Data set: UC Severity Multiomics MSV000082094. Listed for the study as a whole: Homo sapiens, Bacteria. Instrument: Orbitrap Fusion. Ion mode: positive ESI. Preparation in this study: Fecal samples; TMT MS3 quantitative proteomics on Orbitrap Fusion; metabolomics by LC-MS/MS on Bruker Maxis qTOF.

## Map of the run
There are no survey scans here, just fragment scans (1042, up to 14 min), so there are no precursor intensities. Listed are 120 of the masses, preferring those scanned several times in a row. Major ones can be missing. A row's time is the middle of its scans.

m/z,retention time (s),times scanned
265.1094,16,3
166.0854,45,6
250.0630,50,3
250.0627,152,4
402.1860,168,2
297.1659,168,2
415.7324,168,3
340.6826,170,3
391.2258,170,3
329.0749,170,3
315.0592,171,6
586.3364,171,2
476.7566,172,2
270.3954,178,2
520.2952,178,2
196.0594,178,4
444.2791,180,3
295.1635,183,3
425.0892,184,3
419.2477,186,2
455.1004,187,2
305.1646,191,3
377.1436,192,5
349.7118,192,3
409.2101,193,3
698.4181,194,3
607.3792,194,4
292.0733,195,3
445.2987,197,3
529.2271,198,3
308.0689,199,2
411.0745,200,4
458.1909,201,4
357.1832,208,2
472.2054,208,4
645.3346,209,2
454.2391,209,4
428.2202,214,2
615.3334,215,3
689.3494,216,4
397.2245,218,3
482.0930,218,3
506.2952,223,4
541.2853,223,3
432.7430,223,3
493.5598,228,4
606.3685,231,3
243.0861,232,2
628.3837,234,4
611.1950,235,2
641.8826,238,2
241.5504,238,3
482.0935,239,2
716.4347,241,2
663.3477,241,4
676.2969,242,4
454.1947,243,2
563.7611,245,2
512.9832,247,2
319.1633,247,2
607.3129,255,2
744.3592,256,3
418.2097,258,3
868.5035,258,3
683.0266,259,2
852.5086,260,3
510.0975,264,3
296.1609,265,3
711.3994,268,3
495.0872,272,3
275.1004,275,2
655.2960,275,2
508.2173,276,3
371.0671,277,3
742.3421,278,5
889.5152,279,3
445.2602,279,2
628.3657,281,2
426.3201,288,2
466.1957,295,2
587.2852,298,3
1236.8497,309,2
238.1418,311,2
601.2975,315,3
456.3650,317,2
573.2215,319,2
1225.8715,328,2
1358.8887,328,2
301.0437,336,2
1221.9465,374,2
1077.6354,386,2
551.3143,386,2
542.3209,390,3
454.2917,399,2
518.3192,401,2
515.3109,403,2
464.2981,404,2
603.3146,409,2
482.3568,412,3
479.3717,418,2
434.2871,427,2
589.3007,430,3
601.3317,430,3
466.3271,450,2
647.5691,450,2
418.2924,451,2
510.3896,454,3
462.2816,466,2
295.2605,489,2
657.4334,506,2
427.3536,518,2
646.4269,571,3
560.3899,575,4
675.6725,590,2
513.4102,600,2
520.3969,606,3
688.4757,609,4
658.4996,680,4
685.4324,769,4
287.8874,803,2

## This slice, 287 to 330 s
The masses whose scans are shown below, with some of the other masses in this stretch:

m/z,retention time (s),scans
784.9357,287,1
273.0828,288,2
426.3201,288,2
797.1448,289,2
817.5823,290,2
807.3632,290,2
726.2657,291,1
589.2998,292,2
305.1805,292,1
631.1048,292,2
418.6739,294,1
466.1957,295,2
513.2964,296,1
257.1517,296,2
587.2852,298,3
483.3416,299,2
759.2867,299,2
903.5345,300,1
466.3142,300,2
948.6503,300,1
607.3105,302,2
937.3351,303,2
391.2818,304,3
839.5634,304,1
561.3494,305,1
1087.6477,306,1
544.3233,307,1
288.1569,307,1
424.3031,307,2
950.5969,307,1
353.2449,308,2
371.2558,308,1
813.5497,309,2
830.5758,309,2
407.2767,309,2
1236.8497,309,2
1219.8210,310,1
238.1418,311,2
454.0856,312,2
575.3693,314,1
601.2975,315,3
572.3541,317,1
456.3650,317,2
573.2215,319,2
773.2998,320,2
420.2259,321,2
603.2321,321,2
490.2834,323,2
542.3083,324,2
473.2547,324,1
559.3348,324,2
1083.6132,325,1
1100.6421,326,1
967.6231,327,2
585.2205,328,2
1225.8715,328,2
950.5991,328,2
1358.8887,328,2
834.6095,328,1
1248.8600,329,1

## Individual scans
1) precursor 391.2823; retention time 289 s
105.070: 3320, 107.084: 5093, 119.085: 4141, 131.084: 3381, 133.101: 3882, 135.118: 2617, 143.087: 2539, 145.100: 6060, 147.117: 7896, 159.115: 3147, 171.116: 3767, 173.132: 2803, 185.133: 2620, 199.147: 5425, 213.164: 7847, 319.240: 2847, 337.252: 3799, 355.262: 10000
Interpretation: The ion is C24H39O4+. (p = 1.00). Class: Steroids and steroid derivatives.
Peaks: 105.070 C8H9+ | 107.084 C8H11+ | 119.085 C9H11+ | 131.084 C10H11+ | 133.101 C10H13+ | 135.118 C10H15+ | 145.100 C11H13+ | 147.117 C11H15+ | 171.116 C13H15+ | 173.132 C13H17+ | 185.133 C14H17+ | 199.147 C15H19+ | 213.164 C16H21+ | 319.240 C24H31+ | 337.252 C24H33O+ | 355.262 C24H35O2+

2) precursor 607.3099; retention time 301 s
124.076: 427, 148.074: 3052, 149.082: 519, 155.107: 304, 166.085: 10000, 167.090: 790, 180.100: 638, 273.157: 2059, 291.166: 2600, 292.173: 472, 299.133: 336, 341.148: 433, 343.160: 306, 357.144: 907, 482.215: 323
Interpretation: C33H43N4O7+; most likely C33H42N4O7 as [M+H]+. No structure assigned. (p = 0.70). Class: Tetrapyrroles and derivatives.
Peaks: 124.076 C7H10NO+ | 291.166 C11H23N4O5+ | 341.148 C19H21N2O4+ | 357.144 C19H21N2O5+

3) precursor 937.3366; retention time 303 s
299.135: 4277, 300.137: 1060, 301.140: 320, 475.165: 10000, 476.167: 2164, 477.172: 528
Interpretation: [M+H]+ of C45H52N4O18; a weak lead is Bilirubin diglucuronide, C=CC1=C(C)C(=Cc2[nH]c(Cc3[nH]c(C=C4NC(=O)C(C)=C4C=C)c(C)c3CCC(=O)OC3OC(C(=O)O)C(O)C(O)C3O)c(CCC(=O)OC3OC(C(=O)O)C(O)C(O)C3O)c2C)NC1=O or something close to it. (p = 0.52). Class: Tetrapyrroles and derivatives.
Structure candidates for C45H52N4O18 [M+H]+, most likely first: Bilirubin diglucuronide, C=CC1=C(C)C(=Cc2[nH]c(Cc3[nH]c(C=C4NC(=O)C(C)=C4C=C)c(C)c3CCC(=O)OC3OC(C(=O)O)C(O)C(O)C3O)c(CCC(=O)OC3OC(C(=O)O)C(O)C(O)C3O)c2C)NC1=O 0.30 | C=CC1=C(C)C(OC(=O)C2OC(O)C(O)C(O)C2O)=NC1=Cc1[nH]c(Cc2[nH]c(C=C3N=C(OC(=O)C4OC(O)C(O)C(O)C4O)C(C=C)=C3C)c(C)c2CCC(=O)O)c(CCC(=O)O)c1C 0.04 | not listed 0.66

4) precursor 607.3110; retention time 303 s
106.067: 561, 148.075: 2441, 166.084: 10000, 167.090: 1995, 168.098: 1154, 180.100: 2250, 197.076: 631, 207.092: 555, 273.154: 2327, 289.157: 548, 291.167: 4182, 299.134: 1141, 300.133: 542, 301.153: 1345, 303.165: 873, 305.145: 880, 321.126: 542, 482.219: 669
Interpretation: Ion formula probably C33H43N4O7+. (p = 0.54).
Peaks: 148.075 C9H10NO+ | 168.098 C4H14N3O4+ | 180.100 C10H14NO2+ | 197.076 C5H13N2O6+ | 207.092 C14H11N2+ | 273.154 C11H21N4O4+ | 289.157 C21H21O+ | 299.134 C12H19N4O5+ | 300.133 C16H18N3O3+ | 301.153 C17H21N2O3+ | 303.165 C12H23N4O5+ | 305.145 C11H21N4O6+ | 321.126 C24H17O+

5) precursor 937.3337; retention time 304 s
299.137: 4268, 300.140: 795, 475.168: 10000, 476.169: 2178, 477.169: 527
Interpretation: [M+H]+ of C45H52N4O18; a weak lead is Bilirubin diglucuronide, C=CC1=C(C)C(=Cc2[nH]c(Cc3[nH]c(C=C4NC(=O)C(C)=C4C=C)c(C)c3CCC(=O)OC3OC(C(=O)O)C(O)C(O)C3O)c(CCC(=O)OC3OC(C(=O)O)C(O)C(O)C3O)c2C)NC1=O or something close to it. (p = 0.52). Class: Tetrapyrroles and derivatives.
Structure candidates for C45H52N4O18 [M+H]+, most likely first: Bilirubin diglucuronide, C=CC1=C(C)C(=Cc2[nH]c(Cc3[nH]c(C=C4NC(=O)C(C)=C4C=C)c(C)c3CCC(=O)OC3OC(C(=O)O)C(O)C(O)C3O)c(CCC(=O)OC3OC(C(=O)O)C(O)C(O)C3O)c2C)NC1=O 0.30 | C=CC1=C(C)C(OC(=O)C2OC(O)C(O)C(O)C2O)=NC1=Cc1[nH]c(Cc2[nH]c(C=C3N=C(OC(=O)C4OC(O)C(O)C(O)C4O)C(C=C)=C3C)c(C)c2CCC(=O)O)c(CCC(=O)O)c1C 0.04 | not listed 0.66
Peaks: 299.137 C17H19N2O3+

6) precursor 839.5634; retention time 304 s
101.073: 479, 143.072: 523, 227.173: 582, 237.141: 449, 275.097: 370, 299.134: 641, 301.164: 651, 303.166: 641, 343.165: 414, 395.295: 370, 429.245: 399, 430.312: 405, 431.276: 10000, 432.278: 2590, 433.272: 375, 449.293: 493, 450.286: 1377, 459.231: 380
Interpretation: Ion formula probably C48H80NaO10+. (p = 0.80).
Peaks: 299.134 C11H23O9+ | 301.164 C15H25O6+

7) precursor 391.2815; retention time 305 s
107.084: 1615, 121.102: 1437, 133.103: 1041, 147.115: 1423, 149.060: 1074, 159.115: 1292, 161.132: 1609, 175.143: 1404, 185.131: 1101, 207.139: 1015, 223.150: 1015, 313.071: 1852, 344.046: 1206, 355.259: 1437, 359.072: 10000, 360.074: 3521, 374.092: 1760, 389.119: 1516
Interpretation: Ion formula probably C24H39O4+. Some main peaks are unassigned, so the spectrum may be mixed.

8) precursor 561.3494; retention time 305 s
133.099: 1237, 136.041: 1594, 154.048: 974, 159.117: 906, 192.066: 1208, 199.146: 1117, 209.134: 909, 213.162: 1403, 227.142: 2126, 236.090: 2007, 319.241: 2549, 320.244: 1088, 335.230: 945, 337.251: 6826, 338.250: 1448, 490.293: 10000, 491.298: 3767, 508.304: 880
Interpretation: C31H49N2O7+; most likely C31H45NO7 as [M+NH4]+. No structure assigned. (p = 0.93). Class: Steroids and steroid derivatives.
Structure candidates for C31H45NO7 [M+NH4]+, most likely first: CC(CCC(=O)Nc1ccc(O)c(C(=O)O)c1)C1CCC2C3C(O)CC4CC(O)CCC4(C)C3CC(O)C12C (in silico) 0.15 | not listed 0.85
Peaks: 159.117 C12H15+ | 192.066 C10H10NO3+ | 199.146 C15H19+ | 213.162 C16H21+ | 227.142 C16H19O+ | 236.090 C12H14NO4+ | 319.241 C24H31+ | 337.251 C24H33O+ | 490.293 C31H40NO4+ | 508.304 C31H42NO5+

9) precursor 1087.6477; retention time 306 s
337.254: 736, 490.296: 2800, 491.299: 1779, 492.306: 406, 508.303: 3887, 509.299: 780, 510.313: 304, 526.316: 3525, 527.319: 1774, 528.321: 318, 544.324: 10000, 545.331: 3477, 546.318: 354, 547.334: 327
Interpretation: The ion is C62H91N2O14+. Some main peaks are unassigned, so the spectrum may be mixed.

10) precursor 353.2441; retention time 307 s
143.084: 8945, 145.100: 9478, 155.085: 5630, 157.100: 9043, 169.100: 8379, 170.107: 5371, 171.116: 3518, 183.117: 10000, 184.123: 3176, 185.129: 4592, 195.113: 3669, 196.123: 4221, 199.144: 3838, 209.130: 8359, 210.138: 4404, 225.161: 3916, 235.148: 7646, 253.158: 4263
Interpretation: The ion is C24H33O2+. (p = 1.00). Class: Steroids and steroid derivatives. Possibly formed in the source.
Peaks: 143.084 C11H11+ | 145.100 C11H13+ | 155.085 C12H11+ | 157.100 C12H13+ | 169.100 C13H13+ | 171.116 C13H15+ | 183.117 C14H15+ | 196.123 C15H16+• | 209.130 C16H17+ | 210.138 C16H18+• | 225.161 C17H21+ | 235.148 C18H19+ | 253.158 C18H21O+

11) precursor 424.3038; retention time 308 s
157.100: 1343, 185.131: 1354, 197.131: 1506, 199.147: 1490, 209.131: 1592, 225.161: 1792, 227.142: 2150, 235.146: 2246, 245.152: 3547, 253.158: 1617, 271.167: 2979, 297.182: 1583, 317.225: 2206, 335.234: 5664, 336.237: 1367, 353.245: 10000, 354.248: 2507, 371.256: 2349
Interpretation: [M+NH4]+ of C24H38O5; best candidate, uncertain: 7-Ketodeoxycholic acid, CC(CCC(=O)O)C1CCC2C3C(=O)CC4CC(O)CCC4(C)C3CC(O)C12C. (p = 0.65). Class: Steroids and steroid derivatives.
Structure candidates for C24H38O5 [M+NH4]+, most likely first: 7-Ketodeoxycholic acid, CC(CCC(=O)O)C1CCC2C3C(=O)CC4CC(O)CCC4(C)C3CC(O)C12C 0.65 | not listed 0.35
Peaks: 157.100 C12H13+ | 185.131 C14H17+ | 197.131 C15H17+ | 199.147 C15H19+ | 209.131 C16H17+ | 227.142 C16H19O+ | 335.234 C24H31O+ | 353.245 C24H33O2+ | 371.256 C24H35O3+

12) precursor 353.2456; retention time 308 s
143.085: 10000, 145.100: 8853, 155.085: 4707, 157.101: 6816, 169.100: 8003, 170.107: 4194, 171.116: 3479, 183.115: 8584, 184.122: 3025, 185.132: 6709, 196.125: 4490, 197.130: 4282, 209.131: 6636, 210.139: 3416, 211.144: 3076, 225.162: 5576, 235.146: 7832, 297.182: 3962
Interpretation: The ion is C24H33O2+. (p = 1.00). Class: Steroids and steroid derivatives. Possibly formed in the source.
Peaks: 143.085 C11H11+ | 145.100 C11H13+ | 155.085 C12H11+ | 157.101 C12H13+ | 169.100 C13H13+ | 170.107 C13H14+• | 171.116 C13H15+ | 183.115 C14H15+ | 185.132 C14H17+ | 196.125 C15H16+• | 209.131 C16H17+ | 210.139 C16H18+• | 225.162 C17H21+ | 235.146 C18H19+ | 297.182 C20H25O2+

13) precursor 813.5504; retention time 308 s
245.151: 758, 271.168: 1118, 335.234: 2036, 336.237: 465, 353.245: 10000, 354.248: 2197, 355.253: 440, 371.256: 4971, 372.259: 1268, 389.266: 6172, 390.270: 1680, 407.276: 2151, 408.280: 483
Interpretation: Appears at about the same time as scan 11, and together they fit one molecule, C24H38O5, as [M+NH4]+ there and [2M+H]+ here. The ion is then C48H77O10+.
Peaks: 271.168 C18H23O2+ | 335.234 C24H31O+ | 353.245 C24H33O2+ | 371.256 C24H35O3+ | 389.266 C24H37O4+ | 407.276 C24H39O5+

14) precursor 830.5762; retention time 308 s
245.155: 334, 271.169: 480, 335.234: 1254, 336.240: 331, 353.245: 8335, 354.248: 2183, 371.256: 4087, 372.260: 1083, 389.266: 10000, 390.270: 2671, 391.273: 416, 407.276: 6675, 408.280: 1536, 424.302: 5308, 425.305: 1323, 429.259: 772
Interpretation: Comes out with scan 11, and together they fit one molecule, C24H38O5, as [M+NH4]+ there and [2M+NH4]+ here. So this ion is probably C48H80NO10+.
Peaks: 271.169 C18H23O2+ | 335.234 C24H31O+ | 353.245 C24H33O2+ | 371.256 C24H35O3+ | 389.266 C24H37O4+ | 407.276 C24H39O5+ | 429.259 C33H33+

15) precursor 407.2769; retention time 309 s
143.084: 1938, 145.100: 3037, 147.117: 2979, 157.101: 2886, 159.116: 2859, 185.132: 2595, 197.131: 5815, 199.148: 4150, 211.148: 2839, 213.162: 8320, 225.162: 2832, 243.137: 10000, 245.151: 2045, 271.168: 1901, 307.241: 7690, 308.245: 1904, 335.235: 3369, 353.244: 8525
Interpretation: Elutes with scan 11, and the two masses fit one molecule, C24H38O5, as [M+NH4]+ there and [M+H]+ here. From this scan alone: Neutral formula C24H38O5 ([M+H]+); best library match 3-alpha-7-beta-12-keto, SMILES CC(CCC(=O)O)C1CCC2C3C(O)CC4CC(O)CCC4(C)C3CC(=O)C12C. Belongs to Lipids and lipid-like molecules / Steroids and steroid derivatives.
Peaks: 145.100 C11H13+ | 147.117 C11H15+ | 157.101 C12H13+ | 159.116 C12H15+ | 185.132 C14H17+ | 197.131 C15H17+ | 199.148 C15H19+ | 211.148 C16H19+ | 213.162 C16H21+ | 245.151 C16H21O2+ | 307.241 C23H31+ | 335.235 C24H31O+ | 353.244 C24H33O2+

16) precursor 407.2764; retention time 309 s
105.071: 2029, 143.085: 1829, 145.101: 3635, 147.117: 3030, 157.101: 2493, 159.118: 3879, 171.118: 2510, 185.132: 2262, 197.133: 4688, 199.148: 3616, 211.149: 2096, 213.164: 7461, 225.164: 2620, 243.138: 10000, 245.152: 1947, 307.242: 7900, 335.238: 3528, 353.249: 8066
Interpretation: Appears at about the same time as scan 11, and the two masses fit one molecule, C24H38O5, as [M+NH4]+ there and [M+H]+ here. From this scan alone: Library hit: 3-alpha-7-beta-12-keto; C24H38O5; [M+H]+; CC(CCC(=O)O)C1CCC2C3C(O)CC4CC(O)CCC4(C)C3CC(=O)C12C. Compound class: Lipids and lipid-like molecules / Steroids and steroid derivatives.
Peaks: 105.071 C8H9+ | 143.085 C11H11+ | 145.101 C11H13+ | 147.117 C11H15+ | 157.101 C12H13+ | 171.118 C13H15+ | 185.132 C14H17+ | 197.133 C15H17+ | 199.148 C15H19+ | 211.149 C16H19+ | 213.164 C16H21+ | 245.152 C16H21O2+ | 307.242 C23H31+ | 335.238 C24H31O+ | 353.249 C24H33O2+

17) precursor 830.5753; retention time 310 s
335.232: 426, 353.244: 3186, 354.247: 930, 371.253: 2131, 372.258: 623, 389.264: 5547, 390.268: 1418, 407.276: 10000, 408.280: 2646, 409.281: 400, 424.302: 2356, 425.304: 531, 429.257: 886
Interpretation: Elutes with scan 15, and together they fit one molecule, C24H38O5, as [M+H]+ there and [2M+NH4]+ here. That would make the ion C48H80NO10+.
Peaks: 353.244 C24H33O2+ | 407.276 C24H39O5+ | 429.257 C33H33+

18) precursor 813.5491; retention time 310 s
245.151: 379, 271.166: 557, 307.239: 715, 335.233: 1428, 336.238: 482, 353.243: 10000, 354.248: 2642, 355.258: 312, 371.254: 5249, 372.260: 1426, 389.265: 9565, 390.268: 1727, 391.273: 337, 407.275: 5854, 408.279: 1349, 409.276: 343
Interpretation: Appears at about the same time as scan 15, and together they fit one molecule, C24H38O5, as [M+H]+ there and [2M+H]+ here. So this ion is probably C48H77O10+.
Peaks: 271.166 C18H23O2+ | 307.239 C23H31+ | 335.233 C24H31O+ | 371.254 C24H35O3+ | 389.265 C24H37O4+

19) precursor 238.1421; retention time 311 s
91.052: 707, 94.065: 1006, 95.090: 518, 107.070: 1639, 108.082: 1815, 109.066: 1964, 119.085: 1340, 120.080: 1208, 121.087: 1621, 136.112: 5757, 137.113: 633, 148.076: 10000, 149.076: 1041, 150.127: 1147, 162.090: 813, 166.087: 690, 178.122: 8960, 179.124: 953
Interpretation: C13H20NO3+; most likely C13H19NO3 as [M+H]+. No structure assigned. (p = 0.93).
Peaks: 94.065 C6H8N+ | 107.070 C4H11O3+ | 119.085 C9H11+ | 120.080 C8H10N+ | 121.087 C8H11N+• | 136.112 C9H14N+ | 148.076 C9H10NO+ | 150.127 C10H16N+ | 162.090 C10H12NO+ | 166.087 C9H12NO2+ | 178.122 C11H16NO+

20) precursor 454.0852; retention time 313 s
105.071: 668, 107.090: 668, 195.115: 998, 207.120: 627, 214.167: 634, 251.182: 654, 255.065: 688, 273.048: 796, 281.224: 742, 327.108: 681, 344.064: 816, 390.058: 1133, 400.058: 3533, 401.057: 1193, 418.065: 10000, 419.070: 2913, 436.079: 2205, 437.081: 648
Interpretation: Losses from the precursor: H2O to 436.079, 2 H2O to 418.065. By mass alone: 105.071 C8H9+.

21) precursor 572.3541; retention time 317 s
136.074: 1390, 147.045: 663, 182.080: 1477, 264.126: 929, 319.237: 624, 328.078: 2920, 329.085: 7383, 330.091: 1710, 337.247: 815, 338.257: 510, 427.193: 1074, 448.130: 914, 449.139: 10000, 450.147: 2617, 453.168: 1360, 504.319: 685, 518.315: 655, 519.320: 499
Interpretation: The ion is C33H50NO7+. This scan alone may not settle the call. Some main peaks are unassigned, so the spectrum may be mixed.

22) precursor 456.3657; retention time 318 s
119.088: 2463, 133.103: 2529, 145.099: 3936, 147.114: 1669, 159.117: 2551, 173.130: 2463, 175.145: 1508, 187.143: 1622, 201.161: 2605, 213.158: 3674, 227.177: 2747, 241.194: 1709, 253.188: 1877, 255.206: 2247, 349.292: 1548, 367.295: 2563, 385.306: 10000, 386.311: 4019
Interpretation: [M+NH4]+ of C26H46O5; a weak lead is CC(O)C(O)CCC(C)C1CCC2C3C(O)CC4CC(O)CCC4(C)C3CC(O)C12C or something close to it. Some main peaks are unassigned, so the spectrum may be mixed.

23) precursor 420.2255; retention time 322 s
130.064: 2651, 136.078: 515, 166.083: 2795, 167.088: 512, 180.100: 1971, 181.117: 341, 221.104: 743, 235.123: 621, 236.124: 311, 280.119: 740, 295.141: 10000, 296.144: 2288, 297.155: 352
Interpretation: Ion formula probably C25H30N3O3+. (p = 0.61).
Peaks: 130.064 C9H8N+ | 235.123 C16H15N2+ | 295.141 C18H19N2O2+

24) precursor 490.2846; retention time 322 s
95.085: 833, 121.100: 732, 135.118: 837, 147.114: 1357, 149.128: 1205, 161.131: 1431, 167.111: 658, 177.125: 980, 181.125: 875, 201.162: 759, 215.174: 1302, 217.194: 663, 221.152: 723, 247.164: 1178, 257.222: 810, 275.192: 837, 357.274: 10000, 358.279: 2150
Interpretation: The ion is C24H44NO7S+.

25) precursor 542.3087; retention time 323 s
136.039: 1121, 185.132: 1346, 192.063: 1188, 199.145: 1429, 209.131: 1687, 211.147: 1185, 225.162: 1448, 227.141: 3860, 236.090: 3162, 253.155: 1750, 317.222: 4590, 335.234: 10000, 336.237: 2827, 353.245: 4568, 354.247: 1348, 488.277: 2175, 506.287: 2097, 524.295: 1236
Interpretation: The ion is C31H44NO7+. This ion alone may not settle the call. (p = 0.91).
Peaks: 136.039 C7H6NO2+ | 185.132 C14H17+ | 209.131 C16H17+ | 211.147 C16H19+ | 225.162 C17H21+ | 227.141 C16H19O+ | 236.090 C12H14NO4+ | 335.234 C24H31O+ | 353.245 C24H33O2+ | 488.277 C31H38NO4+ | 506.287 C31H40NO5+

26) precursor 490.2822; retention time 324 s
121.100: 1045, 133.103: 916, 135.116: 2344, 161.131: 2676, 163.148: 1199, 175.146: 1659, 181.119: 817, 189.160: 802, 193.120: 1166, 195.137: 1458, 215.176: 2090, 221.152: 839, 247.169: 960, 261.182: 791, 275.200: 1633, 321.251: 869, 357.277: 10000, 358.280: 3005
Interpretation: The ion is C24H44NO7S+. Some main peaks are unassigned, so the spectrum may be mixed.

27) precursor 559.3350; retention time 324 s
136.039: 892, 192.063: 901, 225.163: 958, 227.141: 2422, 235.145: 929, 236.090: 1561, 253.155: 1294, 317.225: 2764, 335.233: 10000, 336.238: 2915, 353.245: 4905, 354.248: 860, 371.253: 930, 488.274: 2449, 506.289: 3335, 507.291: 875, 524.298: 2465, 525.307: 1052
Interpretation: C31H47N2O7+; most likely C31H43NO7 as [M+NH4]+. No structure assigned. (p = 0.92). Class: Steroids and steroid derivatives.
Structure candidates for C31H43NO7 [M+NH4]+, most likely first: CC(CCC(=O)Nc1ccc(O)c(C(=O)O)c1)C1CCC2C3C(=O)CC4CC(O)CCC4(C)C3CC(O)C12C (in silico) 0.20 | not listed 0.80
Peaks: 136.039 C7H6NO2+ | 225.163 C17H21+ | 227.141 C16H19O+ | 235.145 C13H19N2O2+ | 236.090 C12H14NO4+ | 253.155 C13H21N2O3+ | 317.225 C24H29+ | 335.233 C19H31N2O3+ | 371.253 C19H35N2O5+ | 488.274 C28H40O7+• | 506.289 C31H40NO5+ | 524.298 C31H42NO6+ | 525.307 C31H43NO6+•

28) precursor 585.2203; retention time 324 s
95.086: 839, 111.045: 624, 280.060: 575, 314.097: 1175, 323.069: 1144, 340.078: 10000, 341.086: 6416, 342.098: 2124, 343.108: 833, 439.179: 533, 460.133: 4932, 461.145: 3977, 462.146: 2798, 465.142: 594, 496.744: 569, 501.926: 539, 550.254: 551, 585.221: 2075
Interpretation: By mass alone: 111.045 C6H7O2+, 95.086 C7H11+.

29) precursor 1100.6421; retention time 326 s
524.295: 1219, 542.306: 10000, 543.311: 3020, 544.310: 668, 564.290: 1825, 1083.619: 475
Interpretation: Ion formula probably C62H90N3O14+. This ion alone may not settle the call. Some main peaks are unassigned, so the spectrum may be mixed.

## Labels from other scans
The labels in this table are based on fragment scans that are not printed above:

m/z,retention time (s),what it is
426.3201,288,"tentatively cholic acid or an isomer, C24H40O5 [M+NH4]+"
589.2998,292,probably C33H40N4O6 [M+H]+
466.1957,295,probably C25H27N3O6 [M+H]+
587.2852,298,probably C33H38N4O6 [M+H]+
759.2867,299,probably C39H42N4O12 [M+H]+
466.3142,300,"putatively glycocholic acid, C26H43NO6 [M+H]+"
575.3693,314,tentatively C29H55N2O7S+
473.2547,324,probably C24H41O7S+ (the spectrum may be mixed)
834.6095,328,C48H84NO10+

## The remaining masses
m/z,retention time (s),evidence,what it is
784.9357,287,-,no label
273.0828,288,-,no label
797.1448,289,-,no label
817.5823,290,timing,probably [2M+H]+ of the molecule that gives 426.3201 (tentatively cholic acid or an isomer)
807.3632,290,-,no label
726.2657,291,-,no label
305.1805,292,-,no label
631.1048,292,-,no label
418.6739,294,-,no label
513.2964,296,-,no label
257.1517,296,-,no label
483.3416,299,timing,probably [M+NH4]+ of the molecule that gives 466.3142 (putatively glycocholic acid)
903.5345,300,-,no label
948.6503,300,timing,probably [2M+NH4]+ of the molecule that gives 466.3142 (putatively glycocholic acid)
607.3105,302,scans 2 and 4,probably C33H42N4O7 [M+H]+
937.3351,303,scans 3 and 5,"tentatively Bilirubin diglucuronide or an isomer, C45H52N4O18 [M+H]+"
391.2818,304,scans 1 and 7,C24H39O4+
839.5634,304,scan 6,tentatively C48H80NaO10+
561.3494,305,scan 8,probably C31H45NO7 [M+NH4]+
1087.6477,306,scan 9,probably C62H91N2O14+ (the spectrum may be mixed)
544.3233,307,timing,probably [M+H]+ of the molecule that gives 561.3494 (C31H45NO7)
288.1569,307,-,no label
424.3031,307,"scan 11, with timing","tentatively 7-Ketodeoxycholic acid, C24H38O5 [M+NH4]+, though it may just be [M+NH4]+ of the molecule that gives 407.2767 (putatively 3-alpha-7-beta-12-keto)"
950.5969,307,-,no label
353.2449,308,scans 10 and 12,C24H33O2+
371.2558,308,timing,probably [M+H-2H2O]+ of the molecule that gives 407.2767 (putatively 3-alpha-7-beta-12-keto)
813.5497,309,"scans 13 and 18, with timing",probably [2M+H]+ of the molecule that gives 407.2767 (putatively 3-alpha-7-beta-12-keto)
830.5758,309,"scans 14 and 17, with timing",probably [2M+NH4]+ of the molecule that gives 407.2767 (putatively 3-alpha-7-beta-12-keto)
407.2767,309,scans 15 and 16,"putatively 3-alpha-7-beta-12-keto, C24H38O5 [M+H]+"
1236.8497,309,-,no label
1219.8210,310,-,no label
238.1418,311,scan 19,probably C13H19NO3 [M+H]+
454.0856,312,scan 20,no label
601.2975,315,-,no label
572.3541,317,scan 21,probably C33H50NO7+ (the spectrum may be mixed)
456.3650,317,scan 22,"tentatively CC(O)C(O)CCC(C)C1CCC2C3C(O)CC4CC(O)CCC4(C)C3CC(O)C12C or an isomer, C26H46O5 [M+NH4]+ (the spectrum may be mixed)"
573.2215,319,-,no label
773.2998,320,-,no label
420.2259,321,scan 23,tentatively C25H30N3O3+
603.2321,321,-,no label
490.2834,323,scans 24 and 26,probably C24H44NO7S+
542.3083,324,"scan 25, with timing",probably [M+H]+ of the molecule that gives 559.3348 (C31H43NO7)
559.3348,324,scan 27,probably C31H43NO7 [M+NH4]+
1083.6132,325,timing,probably [2M+H]+ of the molecule that gives 559.3348 (C31H43NO7)
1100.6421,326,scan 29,tentatively C62H90N3O14+ (the spectrum may be mixed)
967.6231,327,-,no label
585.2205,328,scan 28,no label
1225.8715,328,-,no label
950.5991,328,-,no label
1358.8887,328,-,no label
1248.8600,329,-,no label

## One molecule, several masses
- At 288 s, 2 masses probably come from one molecule, tentatively cholic acid or an isomer (C24H40O5): 426.3201 [M+NH4]+ and 817.5823 [2M+H]+.
- At 300 s, 3 masses probably come from one molecule, putatively glycocholic acid (C26H43NO6): 466.3142 [M+H]+, 483.3416 [M+NH4]+ and 948.6503 [2M+NH4]+.
- At 305 s, 2 masses probably come from one molecule, C31H45NO7: 561.3494 [M+NH4]+ and 544.3233 [M+H]+.
- At 309 s, 4 masses probably come from one molecule, putatively 3-alpha-7-beta-12-keto (C24H38O5): 407.2767 [M+H]+, 371.2558 [M+H-2H2O]+, 813.5497 [2M+H]+ and 830.5758 [2M+NH4]+.
- At 324 s, 3 masses probably come from one molecule, C31H43NO7: 559.3348 [M+NH4]+, 542.3083 [M+H]+ and 1083.6132 [2M+H]+.